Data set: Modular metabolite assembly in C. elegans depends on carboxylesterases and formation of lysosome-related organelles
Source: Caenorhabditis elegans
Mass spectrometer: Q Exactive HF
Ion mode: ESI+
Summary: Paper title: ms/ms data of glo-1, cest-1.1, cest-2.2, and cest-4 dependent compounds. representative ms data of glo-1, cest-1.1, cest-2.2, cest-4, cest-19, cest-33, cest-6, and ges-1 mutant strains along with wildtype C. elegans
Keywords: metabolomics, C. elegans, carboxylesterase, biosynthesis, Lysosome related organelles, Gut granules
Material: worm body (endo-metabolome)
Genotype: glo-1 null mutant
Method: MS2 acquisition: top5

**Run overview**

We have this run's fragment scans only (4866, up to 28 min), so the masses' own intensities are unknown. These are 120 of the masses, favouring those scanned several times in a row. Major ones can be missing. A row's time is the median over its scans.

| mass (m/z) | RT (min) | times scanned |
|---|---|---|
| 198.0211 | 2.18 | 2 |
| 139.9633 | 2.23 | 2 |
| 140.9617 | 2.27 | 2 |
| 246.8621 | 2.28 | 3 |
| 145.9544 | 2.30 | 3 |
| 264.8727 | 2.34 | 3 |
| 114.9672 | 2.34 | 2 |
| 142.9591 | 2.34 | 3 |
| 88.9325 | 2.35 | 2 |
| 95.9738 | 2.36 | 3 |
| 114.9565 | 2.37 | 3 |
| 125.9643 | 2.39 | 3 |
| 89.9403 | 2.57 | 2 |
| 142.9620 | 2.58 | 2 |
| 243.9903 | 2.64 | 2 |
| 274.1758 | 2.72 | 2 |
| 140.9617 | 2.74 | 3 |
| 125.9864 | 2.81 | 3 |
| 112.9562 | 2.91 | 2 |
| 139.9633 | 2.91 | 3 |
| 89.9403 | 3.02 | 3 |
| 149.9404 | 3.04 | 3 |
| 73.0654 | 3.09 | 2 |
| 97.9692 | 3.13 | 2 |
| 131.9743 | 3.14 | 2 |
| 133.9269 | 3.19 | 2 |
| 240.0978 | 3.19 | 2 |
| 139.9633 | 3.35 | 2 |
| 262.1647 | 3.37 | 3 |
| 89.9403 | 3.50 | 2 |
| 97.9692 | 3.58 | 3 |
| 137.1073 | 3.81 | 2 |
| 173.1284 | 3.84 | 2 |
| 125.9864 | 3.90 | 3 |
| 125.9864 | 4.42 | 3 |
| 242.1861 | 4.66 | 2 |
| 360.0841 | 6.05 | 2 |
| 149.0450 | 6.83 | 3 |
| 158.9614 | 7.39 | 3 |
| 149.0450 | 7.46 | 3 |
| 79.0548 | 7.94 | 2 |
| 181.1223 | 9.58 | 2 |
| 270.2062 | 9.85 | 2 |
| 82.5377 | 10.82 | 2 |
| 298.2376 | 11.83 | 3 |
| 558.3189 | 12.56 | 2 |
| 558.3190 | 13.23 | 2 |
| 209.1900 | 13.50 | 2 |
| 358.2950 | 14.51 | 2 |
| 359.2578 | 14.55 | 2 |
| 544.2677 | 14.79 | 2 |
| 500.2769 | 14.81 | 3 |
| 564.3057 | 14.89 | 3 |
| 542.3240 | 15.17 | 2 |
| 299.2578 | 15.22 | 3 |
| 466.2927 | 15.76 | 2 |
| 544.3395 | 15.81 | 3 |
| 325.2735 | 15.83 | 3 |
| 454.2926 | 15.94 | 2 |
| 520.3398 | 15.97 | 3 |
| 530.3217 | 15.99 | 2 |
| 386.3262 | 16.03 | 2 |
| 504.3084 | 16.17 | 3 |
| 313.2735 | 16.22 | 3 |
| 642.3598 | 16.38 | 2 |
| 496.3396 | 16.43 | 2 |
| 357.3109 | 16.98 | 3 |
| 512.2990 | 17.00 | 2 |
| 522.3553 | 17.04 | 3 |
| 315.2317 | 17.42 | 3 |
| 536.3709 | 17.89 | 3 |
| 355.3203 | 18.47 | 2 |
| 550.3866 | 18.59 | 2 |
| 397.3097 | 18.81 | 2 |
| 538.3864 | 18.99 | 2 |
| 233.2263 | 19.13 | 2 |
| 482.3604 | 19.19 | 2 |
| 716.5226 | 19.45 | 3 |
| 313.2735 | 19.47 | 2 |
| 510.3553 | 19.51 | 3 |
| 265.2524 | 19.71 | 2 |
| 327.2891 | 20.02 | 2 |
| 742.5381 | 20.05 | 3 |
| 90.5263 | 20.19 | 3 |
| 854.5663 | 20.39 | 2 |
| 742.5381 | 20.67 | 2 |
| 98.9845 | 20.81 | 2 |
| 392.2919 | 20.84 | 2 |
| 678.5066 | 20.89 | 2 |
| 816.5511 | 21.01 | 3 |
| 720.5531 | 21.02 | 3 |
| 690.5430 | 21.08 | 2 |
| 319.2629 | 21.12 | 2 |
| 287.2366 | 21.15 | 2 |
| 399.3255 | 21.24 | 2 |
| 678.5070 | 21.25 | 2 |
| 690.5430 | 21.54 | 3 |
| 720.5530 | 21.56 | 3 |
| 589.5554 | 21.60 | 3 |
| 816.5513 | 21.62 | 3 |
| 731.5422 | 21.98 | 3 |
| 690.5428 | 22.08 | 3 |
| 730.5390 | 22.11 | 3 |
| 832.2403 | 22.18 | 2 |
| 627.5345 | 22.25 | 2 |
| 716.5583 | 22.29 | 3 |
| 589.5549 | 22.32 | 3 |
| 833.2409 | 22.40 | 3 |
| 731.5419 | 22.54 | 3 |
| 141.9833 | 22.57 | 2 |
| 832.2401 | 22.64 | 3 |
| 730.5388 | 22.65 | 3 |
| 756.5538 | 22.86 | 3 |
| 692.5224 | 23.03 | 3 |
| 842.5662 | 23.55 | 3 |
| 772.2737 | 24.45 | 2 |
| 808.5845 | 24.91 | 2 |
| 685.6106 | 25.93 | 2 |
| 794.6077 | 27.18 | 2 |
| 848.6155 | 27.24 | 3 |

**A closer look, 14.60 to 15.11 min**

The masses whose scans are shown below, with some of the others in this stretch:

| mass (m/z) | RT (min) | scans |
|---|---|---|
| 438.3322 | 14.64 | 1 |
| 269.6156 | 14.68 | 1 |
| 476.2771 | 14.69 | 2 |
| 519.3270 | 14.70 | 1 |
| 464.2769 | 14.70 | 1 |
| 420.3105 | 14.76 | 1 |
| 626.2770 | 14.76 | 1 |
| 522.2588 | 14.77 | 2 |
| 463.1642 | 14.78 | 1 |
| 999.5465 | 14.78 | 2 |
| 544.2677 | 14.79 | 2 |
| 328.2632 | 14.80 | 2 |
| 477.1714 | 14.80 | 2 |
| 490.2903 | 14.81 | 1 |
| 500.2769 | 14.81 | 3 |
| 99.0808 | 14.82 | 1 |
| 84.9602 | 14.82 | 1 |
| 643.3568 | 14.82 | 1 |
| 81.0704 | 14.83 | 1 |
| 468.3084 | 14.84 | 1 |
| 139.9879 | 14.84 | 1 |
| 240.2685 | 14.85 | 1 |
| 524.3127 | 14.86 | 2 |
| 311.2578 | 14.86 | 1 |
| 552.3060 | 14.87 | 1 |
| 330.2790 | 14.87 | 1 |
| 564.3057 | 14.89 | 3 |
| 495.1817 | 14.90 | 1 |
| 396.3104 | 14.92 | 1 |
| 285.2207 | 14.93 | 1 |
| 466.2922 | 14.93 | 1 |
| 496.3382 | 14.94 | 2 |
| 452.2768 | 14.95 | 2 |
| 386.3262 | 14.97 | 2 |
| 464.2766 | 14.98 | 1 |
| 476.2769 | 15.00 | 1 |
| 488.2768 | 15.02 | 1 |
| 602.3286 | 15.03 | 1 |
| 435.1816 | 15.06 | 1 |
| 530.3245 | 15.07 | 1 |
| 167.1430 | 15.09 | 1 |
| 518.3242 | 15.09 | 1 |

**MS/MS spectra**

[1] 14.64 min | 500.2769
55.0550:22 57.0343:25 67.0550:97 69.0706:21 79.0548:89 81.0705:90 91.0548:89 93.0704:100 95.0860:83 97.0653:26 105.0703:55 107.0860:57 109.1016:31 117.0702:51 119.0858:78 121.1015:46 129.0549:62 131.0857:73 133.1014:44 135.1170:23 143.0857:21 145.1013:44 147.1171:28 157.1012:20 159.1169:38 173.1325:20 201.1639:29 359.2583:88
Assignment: Level 3: LPE 20:5 | C25H42NO7P | [M+H]+.
Peak assignments:
- 55.0550 C4H7+
- 57.0343 C3H5O+
- 67.0550 C5H7+
- 69.0706 C5H9+
- 79.0548 C6H7+
- 81.0705 C6H9+
- 91.0548 C7H7+
- 93.0704 C7H9+
- 95.0860 C7H11+
- 97.0653 C6H9O+
- 105.0703 C8H9+
- 107.0860 C8H11+
- 109.1016 C8H13+
- 117.0702 C9H9+
- 119.0858 C9H11+
- 121.1015 C9H13+
- 129.0549 C6H9O3+
- 131.0857 C10H11+
- 133.1014 C10H13+
- 135.1170 C10H15+
- 143.0857 C11H11+
- 145.1013 C11H13+
- 147.1171 C11H15+
- 157.1012 C12H13+
- 159.1169 C12H15+
- 173.1325 C13H17+
- 201.1639 C15H21+
- 359.2583 C23H35O3+

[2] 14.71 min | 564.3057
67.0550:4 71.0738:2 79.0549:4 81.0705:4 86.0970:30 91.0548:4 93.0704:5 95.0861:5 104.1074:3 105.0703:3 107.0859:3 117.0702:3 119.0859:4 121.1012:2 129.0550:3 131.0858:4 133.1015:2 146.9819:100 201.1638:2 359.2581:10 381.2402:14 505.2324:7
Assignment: Probably LPC 20:5, C28H48NO7P, as [M+Na]+. Estimated probability 0.81.
Peak assignments:
- 67.0550 C5H7+
- 79.0549 C6H7+
- 81.0705 C6H9+
- 86.0970 C5H12N+
- 91.0548 C7H7+
- 93.0704 C7H9+
- 95.0861 C7H11+
- 131.0858 C10H11+
- 146.9819 C2H5NaO4P+
- 359.2581 C21H36NaO3+

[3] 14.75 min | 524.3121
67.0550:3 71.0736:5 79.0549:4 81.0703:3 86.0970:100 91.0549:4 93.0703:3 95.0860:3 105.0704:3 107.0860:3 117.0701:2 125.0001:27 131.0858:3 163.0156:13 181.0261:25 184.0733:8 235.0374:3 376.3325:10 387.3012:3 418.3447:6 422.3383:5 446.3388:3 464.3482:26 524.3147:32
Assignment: Tentative composition C28H47NO6P+. Estimated probability 0.61.
Peak assignments:
- 79.0549 C6H7+
- 86.0970 C5H12N+
- 125.0001 C2H6O4P+
- 163.0156 C5H8O4P+
- 181.0261 C5H10O5P+
- 184.0733 C5H15NO4P+
- 524.3147 C28H47NO6P+ precursor
Possible structures for C28H47NO6P [M]+ (probability):
- CCC=CCC=CCC=CCC=CCC=CCCCC(=O)OC=CCOP(=O)(O)OCC[N+](C)(C)C (0.24)
- other (0.76)

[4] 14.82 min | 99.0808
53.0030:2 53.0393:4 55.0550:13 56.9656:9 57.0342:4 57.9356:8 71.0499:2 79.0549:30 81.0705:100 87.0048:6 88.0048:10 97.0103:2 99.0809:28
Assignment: Likely formula C6H10O ([M+H]+, ion C6H11O+). Estimated probability 0.79.
Peak assignments:
- 53.0393 C4H5+ loss of C2H6O
- 55.0550 C4H7+ loss of C2H4O
- 57.0342 C3H5O+ loss of C3H6
- 81.0705 C6H9+ loss of H2O
- 99.0809 C6H11O+ precursor
Possible structures for C6H10O [M+H]+ (probability):
- Cyclohexanone, O=C1CCCCC1 (0.10)
- other (0.90)

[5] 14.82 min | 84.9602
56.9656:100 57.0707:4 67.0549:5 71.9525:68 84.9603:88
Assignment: Reads as inorganic or metal-containing ion. Estimated probability 0.80.

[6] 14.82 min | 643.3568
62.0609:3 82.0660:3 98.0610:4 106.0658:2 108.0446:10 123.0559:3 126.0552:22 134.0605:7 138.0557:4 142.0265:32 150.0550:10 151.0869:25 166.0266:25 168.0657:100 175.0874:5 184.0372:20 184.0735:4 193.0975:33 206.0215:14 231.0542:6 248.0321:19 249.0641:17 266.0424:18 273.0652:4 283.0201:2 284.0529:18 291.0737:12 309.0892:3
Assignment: Low-mass fragments fit 151.0869 C8H11N2O+, 126.0552 C6H8NO2+, 108.0446 C6H6NO+.

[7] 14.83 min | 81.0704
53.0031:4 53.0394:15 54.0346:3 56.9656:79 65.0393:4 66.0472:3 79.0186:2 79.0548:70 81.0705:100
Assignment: Precursor loses C2H4 to 53.0394. Low-mass fragments fit 79.0548 C6H7+.

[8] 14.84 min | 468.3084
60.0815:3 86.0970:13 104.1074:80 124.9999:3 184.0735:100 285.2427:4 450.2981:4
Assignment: LPC 14:0, C22H46NO7P, [M+H]+; lysophosphatidylcholine by its class-specific fragments. The spectrum gives chain length, not branching or attachment site.
Peak assignments:
- 86.0970 C5H12N+
- 104.1074 C5H14NO+
- 184.0735 C5H15NO4P+

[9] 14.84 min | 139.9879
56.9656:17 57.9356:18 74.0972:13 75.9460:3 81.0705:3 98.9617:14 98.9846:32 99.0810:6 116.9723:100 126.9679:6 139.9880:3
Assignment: Reads as inorganic or metal-containing ion. Estimated probability 0.80.

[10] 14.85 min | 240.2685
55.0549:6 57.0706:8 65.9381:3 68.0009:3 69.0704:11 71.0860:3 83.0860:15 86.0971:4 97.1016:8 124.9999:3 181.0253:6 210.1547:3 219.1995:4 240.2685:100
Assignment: Composition C16H34N+; not identified further. Estimated probability 1.00.
Peak assignments:
- 55.0549 C4H7+
- 57.0706 C4H9+
- 69.0704 C5H9+
- 71.0860 C5H11+
- 83.0860 C6H11+
- 86.0971 C5H12N+
- 97.1016 C7H13+
- 240.2685 C16H34N+ precursor

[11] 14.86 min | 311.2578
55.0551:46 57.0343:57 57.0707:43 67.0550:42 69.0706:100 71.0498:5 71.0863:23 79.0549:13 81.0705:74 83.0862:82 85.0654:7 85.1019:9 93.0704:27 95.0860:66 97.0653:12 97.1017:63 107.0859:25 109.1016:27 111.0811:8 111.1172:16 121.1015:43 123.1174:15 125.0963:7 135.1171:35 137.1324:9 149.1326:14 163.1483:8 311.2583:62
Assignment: Composition C19H35O3+; not identified further. Estimated probability 1.00. Likely class: Glycerolipids. Possibly formed in the source.
Peak assignments:
- 55.0551 C4H7+
- 57.0343 C3H5O+
- 57.0707 C4H9+
- 67.0550 C5H7+
- 69.0706 C5H9+
- 71.0498 C4H7O+
- 71.0863 C5H11+
- 79.0549 C6H7+
- 81.0705 C6H9+
- 83.0862 C6H11+
- 85.0654 C5H9O+
- 85.1019 C6H13+
- 93.0704 C7H9+
- 95.0860 C7H11+
- 97.0653 C6H9O+
- 97.1017 C7H13+
- 107.0859 C8H11+
- 109.1016 C8H13+
- 111.0811 C7H11O+
- 111.1172 C8H15+
- 121.1015 C9H13+
- 123.1174 C9H15+
- 125.0963 C8H13O+
- 135.1171 C10H15+
- 137.1324 C10H17+
- 149.1326 C11H17+
- 163.1483 C12H19+
- 311.2583 C19H35O3+ precursor

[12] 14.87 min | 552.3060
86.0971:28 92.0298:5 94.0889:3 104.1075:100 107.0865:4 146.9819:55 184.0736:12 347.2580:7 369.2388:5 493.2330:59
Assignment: A weak lead: LPC 19:4, C27H48NO7P, [M+Na]+. Another ion of the same compound would help confirm this. Estimated probability 0.74.
Peak assignments:
- 86.0971 C5H12N+
- 104.1075 C5H14NO+
- 146.9819 C2H5NaO4P+
- 347.2580 C20H36NaO3+
- 493.2330 C24H39NaO7P+ loss of C3H9N

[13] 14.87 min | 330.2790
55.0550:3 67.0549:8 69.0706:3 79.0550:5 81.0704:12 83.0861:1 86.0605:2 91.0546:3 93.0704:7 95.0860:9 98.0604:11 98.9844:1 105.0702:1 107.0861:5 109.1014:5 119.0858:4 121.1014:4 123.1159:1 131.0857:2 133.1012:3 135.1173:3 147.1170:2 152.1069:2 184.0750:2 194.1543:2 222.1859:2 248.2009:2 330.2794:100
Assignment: Composition C22H36NO+; not identified further. Estimated probability 0.96.
Peak assignments:
- 55.0550 C4H7+
- 67.0549 C5H7+
- 69.0706 C5H9+
- 79.0550 C6H7+
- 81.0704 C6H9+
- 83.0861 C6H11+
- 86.0605 C4H8NO+
- 91.0546 C7H7+
- 93.0704 C7H9+
- 95.0860 C7H11+
- 98.0604 C5H8NO+
- 105.0702 C8H9+
- 107.0861 C8H11+
- 109.1014 C8H13+
- 119.0858 C9H11+
- 121.1014 C9H13+
- 131.0857 C10H11+
- 133.1012 C10H13+
- 135.1173 C10H15+
- 147.1170 C11H15+
- 152.1069 C9H14NO+
- 194.1543 C12H20NO+
- 222.1859 C14H24NO+
- 330.2794 C22H36NO+ precursor

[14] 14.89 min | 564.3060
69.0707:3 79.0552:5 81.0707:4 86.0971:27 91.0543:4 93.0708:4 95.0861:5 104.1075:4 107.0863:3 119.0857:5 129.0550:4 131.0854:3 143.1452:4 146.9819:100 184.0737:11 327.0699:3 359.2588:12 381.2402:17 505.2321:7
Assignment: Probably LPC 20:5, C28H48NO7P, as [M+Na]+. Estimated probability 0.80.
Peak assignments:
- 79.0552 C6H7+
- 81.0707 C6H9+
- 86.0971 C5H12N+
- 95.0861 C7H11+
- 104.1075 C5H14NO+
- 119.0857 C9H11+
- 146.9819 C2H5NaO4P+
- 359.2588 C23H35O3+

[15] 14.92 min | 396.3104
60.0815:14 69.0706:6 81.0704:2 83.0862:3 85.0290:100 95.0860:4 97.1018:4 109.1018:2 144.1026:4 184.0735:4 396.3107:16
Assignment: Composition C23H42NO4+; not identified further. Estimated probability 1.00. Likely class: Fatty Acyls.
Peak assignments:
- 60.0815 C3H10N+
- 69.0706 C5H9+
- 85.0290 C4H5O2+
- 97.1018 C7H13+
- 396.3107 C23H42NO4+ precursor

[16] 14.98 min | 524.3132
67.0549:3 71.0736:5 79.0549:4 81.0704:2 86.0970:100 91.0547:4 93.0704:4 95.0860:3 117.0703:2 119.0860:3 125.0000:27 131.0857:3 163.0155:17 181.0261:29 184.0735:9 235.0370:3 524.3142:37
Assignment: Tentative composition C28H47NO6P+. Estimated probability 0.61.
Peak assignments:
- 86.0970 C5H12N+
- 91.0547 C7H7+
- 125.0000 C2H6O4P+
- 163.0155 C5H8O4P+
- 181.0261 C5H10O5P+
- 184.0735 C5H15NO4P+
- 524.3142 C28H47NO6P+ precursor
Possible structures for C28H47NO6P [M]+ (probability):
- CCC=CCC=CCC=CCC=CCC=CCCCC(=O)OC=CCOP(=O)(O)OCC[N+](C)(C)C (0.24)
- other (0.76)

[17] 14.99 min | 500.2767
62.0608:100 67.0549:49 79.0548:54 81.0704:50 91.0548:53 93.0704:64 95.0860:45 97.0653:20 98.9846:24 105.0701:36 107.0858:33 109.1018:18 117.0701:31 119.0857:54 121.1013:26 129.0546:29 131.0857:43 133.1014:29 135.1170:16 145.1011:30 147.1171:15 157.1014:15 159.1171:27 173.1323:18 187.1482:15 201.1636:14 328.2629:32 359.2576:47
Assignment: Composition C25H43NO7P+; not identified further. Estimated probability 1.00. Likely class: Glycerophospholipids.
Peak assignments:
- 62.0608 C2H8NO+
- 67.0549 C5H7+
- 79.0548 C6H7+
- 81.0704 C6H9+
- 91.0548 C7H7+
- 93.0704 C7H9+
- 95.0860 C7H11+
- 97.0653 C6H9O+
- 98.9846 H4O4P+
- 105.0701 C8H9+
- 107.0858 C8H11+
- 109.1018 C8H13+
- 117.0701 C9H9+
- 119.0857 C9H11+
- 121.1013 C9H13+
- 129.0546 C6H9O3+
- 131.0857 C10H11+
- 133.1014 C10H13+
- 135.1170 C10H15+
- 145.1011 C11H13+
- 147.1171 C11H15+
- 157.1014 C12H13+
- 159.1171 C12H15+
- 173.1323 C13H17+
- 187.1482 C14H19+

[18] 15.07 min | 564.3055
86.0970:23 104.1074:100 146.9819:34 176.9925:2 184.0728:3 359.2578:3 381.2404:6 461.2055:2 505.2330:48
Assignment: A weak lead: LPC 20:5, C28H48NO7P, [M+Na]+. Estimated probability 0.51.
Peak assignments:
- 86.0970 C5H12N+
- 104.1074 C5H14NO+
- 146.9819 C2H5NaO4P+
- 505.2330 C25H39NaO7P+ loss of C3H9N

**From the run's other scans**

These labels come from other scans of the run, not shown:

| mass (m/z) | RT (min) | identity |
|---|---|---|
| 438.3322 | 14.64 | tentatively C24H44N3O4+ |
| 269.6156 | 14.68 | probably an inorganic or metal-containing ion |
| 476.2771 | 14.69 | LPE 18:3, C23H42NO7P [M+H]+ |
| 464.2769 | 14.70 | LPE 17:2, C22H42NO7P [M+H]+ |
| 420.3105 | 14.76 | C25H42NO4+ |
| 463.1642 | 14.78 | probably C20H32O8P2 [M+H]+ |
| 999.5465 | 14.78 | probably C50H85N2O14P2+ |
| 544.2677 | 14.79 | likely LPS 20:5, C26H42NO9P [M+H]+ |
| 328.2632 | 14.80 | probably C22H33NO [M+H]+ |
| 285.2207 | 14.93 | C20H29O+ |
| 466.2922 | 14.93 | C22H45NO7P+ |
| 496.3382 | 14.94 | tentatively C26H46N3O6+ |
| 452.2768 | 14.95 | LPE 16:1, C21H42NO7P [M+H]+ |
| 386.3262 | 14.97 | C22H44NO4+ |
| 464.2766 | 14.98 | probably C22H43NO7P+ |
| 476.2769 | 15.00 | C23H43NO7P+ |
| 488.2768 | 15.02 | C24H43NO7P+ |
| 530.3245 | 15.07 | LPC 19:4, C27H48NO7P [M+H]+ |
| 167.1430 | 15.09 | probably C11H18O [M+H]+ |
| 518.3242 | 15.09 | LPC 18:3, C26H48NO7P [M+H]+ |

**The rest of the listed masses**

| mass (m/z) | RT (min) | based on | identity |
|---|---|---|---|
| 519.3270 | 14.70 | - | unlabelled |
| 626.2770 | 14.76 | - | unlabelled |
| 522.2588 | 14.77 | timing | probably [M+Na]+ of the molecule that gives 500.2769 (LPE 20:5) |
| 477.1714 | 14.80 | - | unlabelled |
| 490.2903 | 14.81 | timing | probably [M+Na]+ of the molecule that gives 468.3084 (LPC 14:0) |
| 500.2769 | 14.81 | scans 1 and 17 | LPE 20:5, C25H42NO7P [M+H]+ |
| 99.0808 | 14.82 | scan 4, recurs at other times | probably C6H10O [M+H]+ (perhaps background, or a peak's tail) |
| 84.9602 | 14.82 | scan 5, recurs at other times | probably an inorganic or metal-containing ion (perhaps background, or a peak's tail) |
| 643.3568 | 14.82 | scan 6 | unlabelled |
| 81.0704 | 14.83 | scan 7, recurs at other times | unlabelled (perhaps background, or a peak's tail) |
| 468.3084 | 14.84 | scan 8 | LPC 14:0, C22H46NO7P [M+H]+ |
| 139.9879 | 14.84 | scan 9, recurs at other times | probably an inorganic or metal-containing ion (perhaps background, or a peak's tail) |
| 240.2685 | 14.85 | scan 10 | C16H34N+ |
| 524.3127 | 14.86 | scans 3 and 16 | tentatively C28H47NO6P+ |
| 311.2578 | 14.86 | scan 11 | C19H35O3+ |
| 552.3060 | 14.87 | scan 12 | tentatively LPC 19:4, C27H48NO7P [M+Na]+ |
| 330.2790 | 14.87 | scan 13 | C22H36NO+ |
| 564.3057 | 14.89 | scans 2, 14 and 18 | likely LPC 20:5, C28H48NO7P [M+Na]+ |
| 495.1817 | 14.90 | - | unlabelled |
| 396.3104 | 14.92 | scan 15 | C23H42NO4+ |
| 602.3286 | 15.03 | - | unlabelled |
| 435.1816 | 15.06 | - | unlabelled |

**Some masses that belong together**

- At 14.81 min, 2 masses probably come from one molecule, LPE 20:5 (C25H42NO7P): 500.2769 [M+H]+ and 522.2588 [M+Na]+.
- At 14.84 min, 2 masses probably come from one molecule, LPC 14:0 (C22H46NO7P): 468.3084 [M+H]+ and 490.2903 [M+Na]+.